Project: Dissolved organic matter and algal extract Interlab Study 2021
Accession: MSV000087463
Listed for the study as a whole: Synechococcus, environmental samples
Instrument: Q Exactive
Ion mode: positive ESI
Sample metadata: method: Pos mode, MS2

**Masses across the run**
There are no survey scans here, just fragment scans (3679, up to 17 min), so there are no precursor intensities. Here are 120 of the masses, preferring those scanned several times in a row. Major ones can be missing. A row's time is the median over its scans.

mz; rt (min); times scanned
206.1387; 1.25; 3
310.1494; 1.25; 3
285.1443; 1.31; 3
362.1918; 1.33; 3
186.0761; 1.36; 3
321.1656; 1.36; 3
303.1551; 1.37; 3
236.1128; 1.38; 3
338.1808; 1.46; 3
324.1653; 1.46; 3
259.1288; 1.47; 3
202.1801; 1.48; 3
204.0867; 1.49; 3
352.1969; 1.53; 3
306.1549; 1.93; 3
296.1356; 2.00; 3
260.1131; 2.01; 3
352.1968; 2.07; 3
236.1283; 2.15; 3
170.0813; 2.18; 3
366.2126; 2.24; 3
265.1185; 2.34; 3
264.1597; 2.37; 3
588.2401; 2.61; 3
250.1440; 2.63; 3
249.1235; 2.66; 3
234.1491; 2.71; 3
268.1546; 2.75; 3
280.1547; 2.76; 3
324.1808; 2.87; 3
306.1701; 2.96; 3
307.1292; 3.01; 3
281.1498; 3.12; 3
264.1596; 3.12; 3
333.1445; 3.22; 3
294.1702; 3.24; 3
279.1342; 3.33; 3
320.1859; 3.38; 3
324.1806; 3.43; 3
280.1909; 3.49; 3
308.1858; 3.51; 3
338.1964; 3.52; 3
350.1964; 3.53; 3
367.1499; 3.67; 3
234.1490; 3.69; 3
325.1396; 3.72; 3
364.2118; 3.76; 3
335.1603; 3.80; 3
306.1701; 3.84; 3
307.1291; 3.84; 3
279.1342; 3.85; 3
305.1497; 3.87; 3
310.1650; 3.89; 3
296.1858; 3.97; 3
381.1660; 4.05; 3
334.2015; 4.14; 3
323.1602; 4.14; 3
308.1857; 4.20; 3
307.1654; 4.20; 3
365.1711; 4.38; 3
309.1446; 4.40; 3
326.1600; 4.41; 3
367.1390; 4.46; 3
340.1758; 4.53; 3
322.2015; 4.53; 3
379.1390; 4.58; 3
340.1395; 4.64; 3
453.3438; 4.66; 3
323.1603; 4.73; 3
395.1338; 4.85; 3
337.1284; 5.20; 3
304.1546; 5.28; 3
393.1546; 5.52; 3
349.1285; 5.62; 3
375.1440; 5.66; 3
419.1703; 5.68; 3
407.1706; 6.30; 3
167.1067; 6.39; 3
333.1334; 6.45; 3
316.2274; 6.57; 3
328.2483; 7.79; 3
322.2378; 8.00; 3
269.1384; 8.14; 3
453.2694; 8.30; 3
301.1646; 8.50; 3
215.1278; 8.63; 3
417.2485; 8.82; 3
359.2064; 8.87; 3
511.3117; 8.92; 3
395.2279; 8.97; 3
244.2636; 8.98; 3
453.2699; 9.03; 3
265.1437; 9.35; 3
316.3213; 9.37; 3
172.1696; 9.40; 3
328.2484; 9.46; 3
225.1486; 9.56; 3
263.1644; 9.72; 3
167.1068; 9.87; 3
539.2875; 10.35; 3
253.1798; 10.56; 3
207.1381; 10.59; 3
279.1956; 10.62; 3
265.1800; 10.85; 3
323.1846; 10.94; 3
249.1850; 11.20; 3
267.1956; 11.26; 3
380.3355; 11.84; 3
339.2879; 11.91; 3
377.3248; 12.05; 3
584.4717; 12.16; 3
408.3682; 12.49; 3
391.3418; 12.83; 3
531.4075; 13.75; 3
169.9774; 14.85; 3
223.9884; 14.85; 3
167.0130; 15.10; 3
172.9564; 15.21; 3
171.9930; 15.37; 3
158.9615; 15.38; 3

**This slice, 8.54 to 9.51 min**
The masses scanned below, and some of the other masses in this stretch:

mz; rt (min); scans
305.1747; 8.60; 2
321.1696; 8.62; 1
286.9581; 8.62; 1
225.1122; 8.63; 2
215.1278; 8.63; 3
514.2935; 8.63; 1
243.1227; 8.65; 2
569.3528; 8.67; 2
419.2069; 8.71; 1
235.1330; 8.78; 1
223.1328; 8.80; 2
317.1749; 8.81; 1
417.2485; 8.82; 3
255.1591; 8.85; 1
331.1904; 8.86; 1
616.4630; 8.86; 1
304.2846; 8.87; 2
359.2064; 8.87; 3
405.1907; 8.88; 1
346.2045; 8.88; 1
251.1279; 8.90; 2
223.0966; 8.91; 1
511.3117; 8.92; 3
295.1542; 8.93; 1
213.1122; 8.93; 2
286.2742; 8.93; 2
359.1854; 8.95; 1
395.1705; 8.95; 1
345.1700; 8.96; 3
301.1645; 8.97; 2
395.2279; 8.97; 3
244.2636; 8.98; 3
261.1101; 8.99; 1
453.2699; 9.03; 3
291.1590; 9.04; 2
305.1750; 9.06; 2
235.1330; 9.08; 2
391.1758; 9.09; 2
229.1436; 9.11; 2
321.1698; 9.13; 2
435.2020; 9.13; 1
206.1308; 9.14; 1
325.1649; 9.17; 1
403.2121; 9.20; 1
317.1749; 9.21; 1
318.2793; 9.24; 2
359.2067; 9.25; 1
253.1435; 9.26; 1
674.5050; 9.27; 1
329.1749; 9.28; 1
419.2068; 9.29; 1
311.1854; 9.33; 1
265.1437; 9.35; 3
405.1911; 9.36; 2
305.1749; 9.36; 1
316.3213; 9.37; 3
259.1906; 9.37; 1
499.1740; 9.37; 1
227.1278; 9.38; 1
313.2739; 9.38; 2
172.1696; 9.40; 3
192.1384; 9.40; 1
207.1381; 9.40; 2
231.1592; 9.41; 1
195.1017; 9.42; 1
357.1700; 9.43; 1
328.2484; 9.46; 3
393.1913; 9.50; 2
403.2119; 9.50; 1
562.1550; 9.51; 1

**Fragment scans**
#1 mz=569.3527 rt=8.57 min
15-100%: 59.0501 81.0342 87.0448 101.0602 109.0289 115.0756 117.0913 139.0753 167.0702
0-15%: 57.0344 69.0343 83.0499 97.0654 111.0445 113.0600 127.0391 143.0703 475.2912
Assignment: Likely formula C27H52O12 ([M+H]+, ion C27H53O12+). (p = 0.72)

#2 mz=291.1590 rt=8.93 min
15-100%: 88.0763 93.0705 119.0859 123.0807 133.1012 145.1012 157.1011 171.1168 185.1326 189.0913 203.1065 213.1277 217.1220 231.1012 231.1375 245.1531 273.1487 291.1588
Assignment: Mass differences fit H2O to 273.1487, CH2O2 to 245.1531, C2H4O2 to 231.1375, C6H10O4 to 145.1012. Assigned ions: 273.1487 C17H21O3+, 203.1065 C13H15O2+, 171.1168 C13H15+, 157.1011 C12H13+. The ion is C17H23O4+. (p = 1.00)

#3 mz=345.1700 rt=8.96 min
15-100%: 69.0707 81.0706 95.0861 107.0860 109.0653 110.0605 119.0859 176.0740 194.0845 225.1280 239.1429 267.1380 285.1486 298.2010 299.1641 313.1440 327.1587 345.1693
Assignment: Mass differences fit CH4O to 313.1440, CH2O2 to 299.1641, C2H4O2 to 285.1486. Fragment formulas: 285.1486 C18H21O3+, 107.0860 C8H11+, 95.0861 C7H11+. The ion is C20H25O5+. (p = 0.99)

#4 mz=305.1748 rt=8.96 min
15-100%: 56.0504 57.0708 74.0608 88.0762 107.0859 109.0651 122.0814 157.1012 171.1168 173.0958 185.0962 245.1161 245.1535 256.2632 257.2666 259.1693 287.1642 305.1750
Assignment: Mass differences fit H2O to 287.1642, CH2O2 to 259.1693, C2H4O2 to 245.1535. Peaks explained: 287.1642 C18H23O3+, 245.1535 C16H21O2+. Likely formula C18H24O4 ([M+H]+, ion C18H25O4+). (p = 0.74)

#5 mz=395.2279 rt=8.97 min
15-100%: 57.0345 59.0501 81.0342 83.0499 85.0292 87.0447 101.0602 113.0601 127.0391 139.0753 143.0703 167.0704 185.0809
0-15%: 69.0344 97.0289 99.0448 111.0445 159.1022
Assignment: Fragment formulas: 101.0602 C5H9O2+, 59.0501 C3H7O+. Best ion formula, uncertain: C18H35O9+. (p = 0.59)

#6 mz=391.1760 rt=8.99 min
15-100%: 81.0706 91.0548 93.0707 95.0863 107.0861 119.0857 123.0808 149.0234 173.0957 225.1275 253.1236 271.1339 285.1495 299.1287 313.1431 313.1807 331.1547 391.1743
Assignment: Mass differences fit C2H4O2 to 331.1547. Likely formula C21H26O7 ([M+H]+, ion C21H27O7+). (p = 0.84)

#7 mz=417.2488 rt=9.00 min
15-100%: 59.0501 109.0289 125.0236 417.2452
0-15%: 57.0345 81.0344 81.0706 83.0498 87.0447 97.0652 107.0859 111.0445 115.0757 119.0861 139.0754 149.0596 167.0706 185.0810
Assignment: Fragments: 125.0236 C6H5O3+, 109.0289 C6H5O2+, 59.0501 C3H7O+. Best ion formula, uncertain: C21H37O8+. (p = 0.61)

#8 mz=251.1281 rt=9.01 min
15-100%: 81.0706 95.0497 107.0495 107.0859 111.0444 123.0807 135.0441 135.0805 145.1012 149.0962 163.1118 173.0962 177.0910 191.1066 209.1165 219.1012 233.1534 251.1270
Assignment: Mass differences fit C2H4O2 to 191.1066. Fragments with one fitting formula: 145.1012 C11H13+, 111.0444 C6H7O2+, 107.0495 C7H7O+, 95.0497 C6H7O+, 81.0706 C6H9+.

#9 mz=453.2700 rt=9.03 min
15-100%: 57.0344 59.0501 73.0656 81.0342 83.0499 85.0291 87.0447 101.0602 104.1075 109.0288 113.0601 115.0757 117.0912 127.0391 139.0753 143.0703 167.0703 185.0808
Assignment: Likely formula C21H40O10 ([M+H]+, ion C21H41O10+). (p = 0.76)

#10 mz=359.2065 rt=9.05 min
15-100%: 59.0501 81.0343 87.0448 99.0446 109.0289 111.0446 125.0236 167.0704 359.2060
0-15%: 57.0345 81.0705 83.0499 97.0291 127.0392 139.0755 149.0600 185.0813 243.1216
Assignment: Assigned ions: 99.0446 C5H7O2+, 59.0501 C3H7O+. Likely formula C18H30O7 ([M+H]+, ion C18H31O7+). (p = 0.79)

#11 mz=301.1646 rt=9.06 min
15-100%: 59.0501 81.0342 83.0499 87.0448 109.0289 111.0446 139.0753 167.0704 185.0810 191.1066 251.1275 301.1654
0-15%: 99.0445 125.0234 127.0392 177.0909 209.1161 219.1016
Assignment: Peaks explained: 185.0810 C9H13O4+, 81.0342 C5H5O+, 59.0501 C3H7O+. Likely formula C15H24O6 ([M+H]+, ion C15H25O6+). (p = 0.78).
Ranked candidates for C15H24O6 [M+H]+: CC1(C)OC2C3OC(C)(C)OC3C3OC(C)(C)OC3C2O1, p=0.14; C=CCOCC1OC2OC(C)(C)OC2C2OC(C)(C)OC12, p=0.04; not listed, p=0.82

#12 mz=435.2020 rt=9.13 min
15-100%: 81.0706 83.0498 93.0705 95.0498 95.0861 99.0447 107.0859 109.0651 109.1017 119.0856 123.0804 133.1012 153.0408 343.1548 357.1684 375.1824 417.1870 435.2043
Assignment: Mass differences fit C2H4O2 to 375.1824. Fragments: 153.0408 C4H9O6+, 119.0856 C9H11+, 107.0859 C8H11+, 81.0706 C6H9+. Best ion formula, uncertain: C23H31O8+. (p = 0.82)

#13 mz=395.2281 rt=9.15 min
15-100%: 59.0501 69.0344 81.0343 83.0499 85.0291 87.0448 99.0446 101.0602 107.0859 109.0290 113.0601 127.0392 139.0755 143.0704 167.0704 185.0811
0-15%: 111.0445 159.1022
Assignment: Assigned ions: 167.0704 C9H11O3+, 143.0704 C7H11O3+, 113.0601 C6H9O2+, 101.0602 C5H9O2+, 81.0343 C5H5O+, 59.0501 C3H7O+. Best ion formula, uncertain: C18H35O9+. (p = 0.59)

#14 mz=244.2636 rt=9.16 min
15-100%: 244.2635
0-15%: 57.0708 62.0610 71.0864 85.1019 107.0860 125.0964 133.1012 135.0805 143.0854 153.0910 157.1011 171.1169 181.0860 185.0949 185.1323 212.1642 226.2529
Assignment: Mass differences fit H2O to 226.2529. Fragment formulas: 71.0864 C5H11+, 62.0610 C2H8NO+, 57.0708 C4H9+. [M+H]+ of C15H33NO; a weak lead is 2-(tridecan-2-ylamino)ethanol, CCCCCCCCCCCC(C)NCCO or something close to it.

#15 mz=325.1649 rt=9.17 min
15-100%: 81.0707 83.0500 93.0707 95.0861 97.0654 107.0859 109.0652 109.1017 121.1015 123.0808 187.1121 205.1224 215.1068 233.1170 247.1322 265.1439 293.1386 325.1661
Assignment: Mass differences fit CH4O to 293.1386, C2H4O2 to 265.1439. Fragment formulas: 265.1439 C15H21O4+, 205.1224 C13H17O2+. Likely formula C17H24O6 ([M+H]+, ion C17H25O6+). (p = 0.80)

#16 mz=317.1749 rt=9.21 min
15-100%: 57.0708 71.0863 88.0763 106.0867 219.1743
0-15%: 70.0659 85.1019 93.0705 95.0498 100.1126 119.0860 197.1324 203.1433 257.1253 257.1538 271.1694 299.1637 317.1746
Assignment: Assigned ions: 257.1538 C17H21O2+, 219.1743 C15H23O+, 85.1019 C6H13+, 71.0863 C5H11+, 57.0708 C4H9+. Likely formula C19H24O4 ([M+H]+, ion C19H25O4+). (p = 0.77)

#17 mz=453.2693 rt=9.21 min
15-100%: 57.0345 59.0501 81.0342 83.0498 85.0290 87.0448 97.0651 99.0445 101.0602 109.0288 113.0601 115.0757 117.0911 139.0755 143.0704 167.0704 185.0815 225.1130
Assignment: Assigned product ions: 167.0704 C9H11O3+, 143.0704 C7H11O3+, 101.0602 C5H9O2+, 87.0448 C4H7O2+, 81.0342 C5H5O+, 59.0501 C3H7O+. Likely formula C21H40O10 ([M+H]+, ion C21H41O10+). (p = 0.75)

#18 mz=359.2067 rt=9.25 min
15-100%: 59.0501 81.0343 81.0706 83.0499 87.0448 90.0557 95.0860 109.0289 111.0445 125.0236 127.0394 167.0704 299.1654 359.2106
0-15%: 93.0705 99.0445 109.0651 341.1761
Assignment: Fragment formulas: 167.0704 C9H11O3+, 125.0236 C6H5O3+, 111.0445 C6H7O2+, 109.0289 C6H5O2+, 81.0343 C5H5O+, 59.0501 C3H7O+. Likely formula C18H30O7 ([M+H]+, ion C18H31O7+). (p = 0.85)

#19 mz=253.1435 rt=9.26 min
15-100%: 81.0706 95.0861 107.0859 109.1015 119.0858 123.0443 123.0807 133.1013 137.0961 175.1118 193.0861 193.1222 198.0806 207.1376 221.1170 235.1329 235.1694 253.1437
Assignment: Mass differences fit H2O to 235.1329, CH4O to 221.1170, C2H4O2 to 193.1222, C6H10O4 to 107.0859. Fragments: 235.1329 C14H19O3+, 123.0443 C7H7O2+, 119.0858 C9H11+. The ion is C14H21O4+. (p = 0.99)

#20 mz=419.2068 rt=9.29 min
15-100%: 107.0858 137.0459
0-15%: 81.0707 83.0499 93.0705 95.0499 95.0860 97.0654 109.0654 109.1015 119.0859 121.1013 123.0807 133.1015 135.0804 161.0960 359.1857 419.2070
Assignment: Peaks explained: 137.0459 C4H9O5+, 107.0858 C8H11+, 95.0860 C7H11+. Best ion formula, uncertain: C23H31O7+. (p = 0.77)

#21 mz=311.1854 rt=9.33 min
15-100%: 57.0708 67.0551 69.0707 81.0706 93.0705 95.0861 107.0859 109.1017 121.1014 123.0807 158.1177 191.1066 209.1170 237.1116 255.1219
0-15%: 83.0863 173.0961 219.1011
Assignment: Assigned ions: 209.1170 C12H17O3+, 95.0861 C7H11+, 81.0706 C6H9+, 57.0708 C4H9+. Likely formula C17H26O5 ([M+H]+, ion C17H27O5+). (p = 0.86)

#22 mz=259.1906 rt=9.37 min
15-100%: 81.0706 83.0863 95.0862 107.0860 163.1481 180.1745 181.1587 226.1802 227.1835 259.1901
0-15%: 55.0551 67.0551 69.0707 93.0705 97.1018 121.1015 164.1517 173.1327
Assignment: Fragments: 181.1587 C12H21O+, 163.1481 C12H19+, 83.0863 C6H11+, 81.0706 C6H9+. Likely formula C14H26O4 ([M+H]+, ion C14H27O4+).

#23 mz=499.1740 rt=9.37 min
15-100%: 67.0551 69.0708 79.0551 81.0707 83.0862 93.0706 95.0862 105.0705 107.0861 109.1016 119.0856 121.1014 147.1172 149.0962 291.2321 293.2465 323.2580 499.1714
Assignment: Fragments with one fitting formula: 109.1016 C8H13+, 107.0861 C8H11+, 95.0862 C7H11+, 93.0706 C7H9+, 81.0707 C6H9+.

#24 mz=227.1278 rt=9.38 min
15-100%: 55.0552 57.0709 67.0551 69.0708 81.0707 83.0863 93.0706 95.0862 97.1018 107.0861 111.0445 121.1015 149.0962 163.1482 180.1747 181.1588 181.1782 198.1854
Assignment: Mass differences fit C5H8O4 to 95.0862, C6H10O4 to 81.0707. Assigned product ions: 95.0862 C7H11+, 83.0863 C6H11+, 81.0707 C6H9+. Likely formula C12H18O4 ([M+H]+, ion C12H19O4+). (p = 0.97)

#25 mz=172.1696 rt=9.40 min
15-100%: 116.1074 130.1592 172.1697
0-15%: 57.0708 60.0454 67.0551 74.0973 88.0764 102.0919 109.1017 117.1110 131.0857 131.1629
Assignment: Mass differences fit C2H2O to 130.1592, C4H8 to 116.1074. Assigned ions: 130.1592 C8H20N+, 116.1074 C6H14NO+, 60.0454 C2H6NO+, 57.0708 C4H9+. [M+H]+ of C10H21NO, probably N,N-Dibutylacetamide, CCCCN(CCCC)C(C)=O. (p = 0.71).
Ranked candidates for C10H21NO [M+H]+: N,N-Dibutylacetamide, CCCCN(CCCC)C(C)=O, p=0.71; not listed, p=0.29

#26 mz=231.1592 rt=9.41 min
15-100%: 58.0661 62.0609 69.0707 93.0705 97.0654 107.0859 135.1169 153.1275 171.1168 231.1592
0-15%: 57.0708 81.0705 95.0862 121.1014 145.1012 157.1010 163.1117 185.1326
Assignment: Peaks explained: 153.1275 C10H17O+, 135.1169 C10H15+, 97.0654 C6H9O+, 69.0707 C5H9+. The ion is C12H23O4+. (p = 1.00)

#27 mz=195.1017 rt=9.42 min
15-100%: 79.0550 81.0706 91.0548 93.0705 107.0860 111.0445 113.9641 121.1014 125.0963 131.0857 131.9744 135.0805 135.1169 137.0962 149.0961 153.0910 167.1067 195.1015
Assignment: Fragments: 167.1067 C10H15O2+, 149.0961 C10H13O+, 131.0857 C10H11+. The ion is C11H15O3+. (p = 1.00)

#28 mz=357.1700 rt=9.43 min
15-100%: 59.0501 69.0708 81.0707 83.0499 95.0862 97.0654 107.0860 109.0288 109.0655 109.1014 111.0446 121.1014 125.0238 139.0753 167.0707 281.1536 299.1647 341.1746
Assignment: Assigned product ions: 299.1647 C19H23O3+, 111.0446 C6H7O2+, 109.0288 C6H5O2+, 107.0860 C8H11+, 83.0499 C5H7O+, 59.0501 C3H7O+. Best ion formula, uncertain: C21H25O5+. (p = 0.81)

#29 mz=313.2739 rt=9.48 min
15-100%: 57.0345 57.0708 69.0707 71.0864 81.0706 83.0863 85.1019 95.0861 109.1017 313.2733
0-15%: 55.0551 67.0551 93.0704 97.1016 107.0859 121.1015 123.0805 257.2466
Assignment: Assigned product ions: 71.0864 C5H11+, 57.0708 C4H9+. A weak lead: MG 16:0, C19H38O4, [M+H-H2O]+. (p = 0.68)

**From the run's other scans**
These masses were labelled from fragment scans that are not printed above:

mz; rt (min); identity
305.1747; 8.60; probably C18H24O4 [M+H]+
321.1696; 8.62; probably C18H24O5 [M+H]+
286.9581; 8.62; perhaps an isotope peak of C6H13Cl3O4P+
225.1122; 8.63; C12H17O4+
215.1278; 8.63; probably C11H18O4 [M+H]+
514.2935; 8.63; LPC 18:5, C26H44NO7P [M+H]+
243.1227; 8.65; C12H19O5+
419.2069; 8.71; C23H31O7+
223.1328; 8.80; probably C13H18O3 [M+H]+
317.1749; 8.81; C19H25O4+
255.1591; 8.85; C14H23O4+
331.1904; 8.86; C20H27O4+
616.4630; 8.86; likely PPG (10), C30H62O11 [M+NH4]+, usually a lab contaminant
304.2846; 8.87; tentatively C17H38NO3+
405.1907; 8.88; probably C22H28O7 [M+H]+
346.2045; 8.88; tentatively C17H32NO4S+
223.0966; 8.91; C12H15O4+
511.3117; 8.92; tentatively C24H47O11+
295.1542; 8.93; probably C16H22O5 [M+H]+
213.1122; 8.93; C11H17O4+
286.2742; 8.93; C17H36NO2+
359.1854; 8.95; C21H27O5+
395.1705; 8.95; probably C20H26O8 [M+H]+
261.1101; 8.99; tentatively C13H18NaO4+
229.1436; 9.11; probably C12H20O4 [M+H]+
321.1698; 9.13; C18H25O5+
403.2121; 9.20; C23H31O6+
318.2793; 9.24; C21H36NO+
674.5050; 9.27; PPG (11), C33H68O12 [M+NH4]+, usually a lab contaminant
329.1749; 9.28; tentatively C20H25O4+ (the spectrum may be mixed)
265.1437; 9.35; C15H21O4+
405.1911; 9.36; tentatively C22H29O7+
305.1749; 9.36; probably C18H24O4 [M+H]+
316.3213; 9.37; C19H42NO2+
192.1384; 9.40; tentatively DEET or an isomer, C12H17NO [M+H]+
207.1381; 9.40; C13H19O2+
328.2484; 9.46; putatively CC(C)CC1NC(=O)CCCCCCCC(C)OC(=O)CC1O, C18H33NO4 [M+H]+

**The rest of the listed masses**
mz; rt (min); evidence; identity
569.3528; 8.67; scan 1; probably C27H52O12 [M+H]+
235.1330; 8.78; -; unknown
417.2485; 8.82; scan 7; tentatively C21H37O8+
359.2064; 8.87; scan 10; probably C18H30O7 [M+H]+
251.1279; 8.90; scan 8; unknown
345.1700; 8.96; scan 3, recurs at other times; C20H25O5+ (perhaps background, or a peak's tail)
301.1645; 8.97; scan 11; probably C15H24O6 [M+H]+
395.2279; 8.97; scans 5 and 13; tentatively C18H35O9+
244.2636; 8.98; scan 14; tentatively 2-(tridecan-2-ylamino)ethanol or an isomer, C15H33NO [M+H]+, usually a lab contaminant
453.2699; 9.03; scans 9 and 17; probably C21H40O10 [M+H]+
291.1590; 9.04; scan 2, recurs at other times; C17H23O4+ (perhaps background, or a peak's tail)
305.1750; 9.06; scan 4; probably C18H24O4 [M+H]+
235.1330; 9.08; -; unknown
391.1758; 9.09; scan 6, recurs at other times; probably C21H26O7 [M+H]+ (perhaps background, or a peak's tail)
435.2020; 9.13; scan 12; tentatively C23H31O8+
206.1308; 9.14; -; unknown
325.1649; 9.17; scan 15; probably C17H24O6 [M+H]+
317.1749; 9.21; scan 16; probably C19H24O4 [M+H]+
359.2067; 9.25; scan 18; probably C18H30O7 [M+H]+
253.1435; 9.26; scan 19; C14H21O4+
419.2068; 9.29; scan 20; tentatively C23H31O7+
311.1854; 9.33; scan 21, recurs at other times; probably C17H26O5 [M+H]+ (perhaps background, or a peak's tail)
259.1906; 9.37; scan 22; probably C14H26O4 [M+H]+
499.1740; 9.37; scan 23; unknown
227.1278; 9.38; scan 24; probably C12H18O4 [M+H]+
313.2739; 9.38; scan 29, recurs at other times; tentatively MG 16:0, C19H38O4 [M+H-H2O]+ (perhaps background, or a peak's tail)
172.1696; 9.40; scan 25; likely N,N-Dibutylacetamide, C10H21NO [M+H]+, usually a lab contaminant
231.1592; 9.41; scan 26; C12H23O4+
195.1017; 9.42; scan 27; C11H15O3+
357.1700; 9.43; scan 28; tentatively C21H25O5+
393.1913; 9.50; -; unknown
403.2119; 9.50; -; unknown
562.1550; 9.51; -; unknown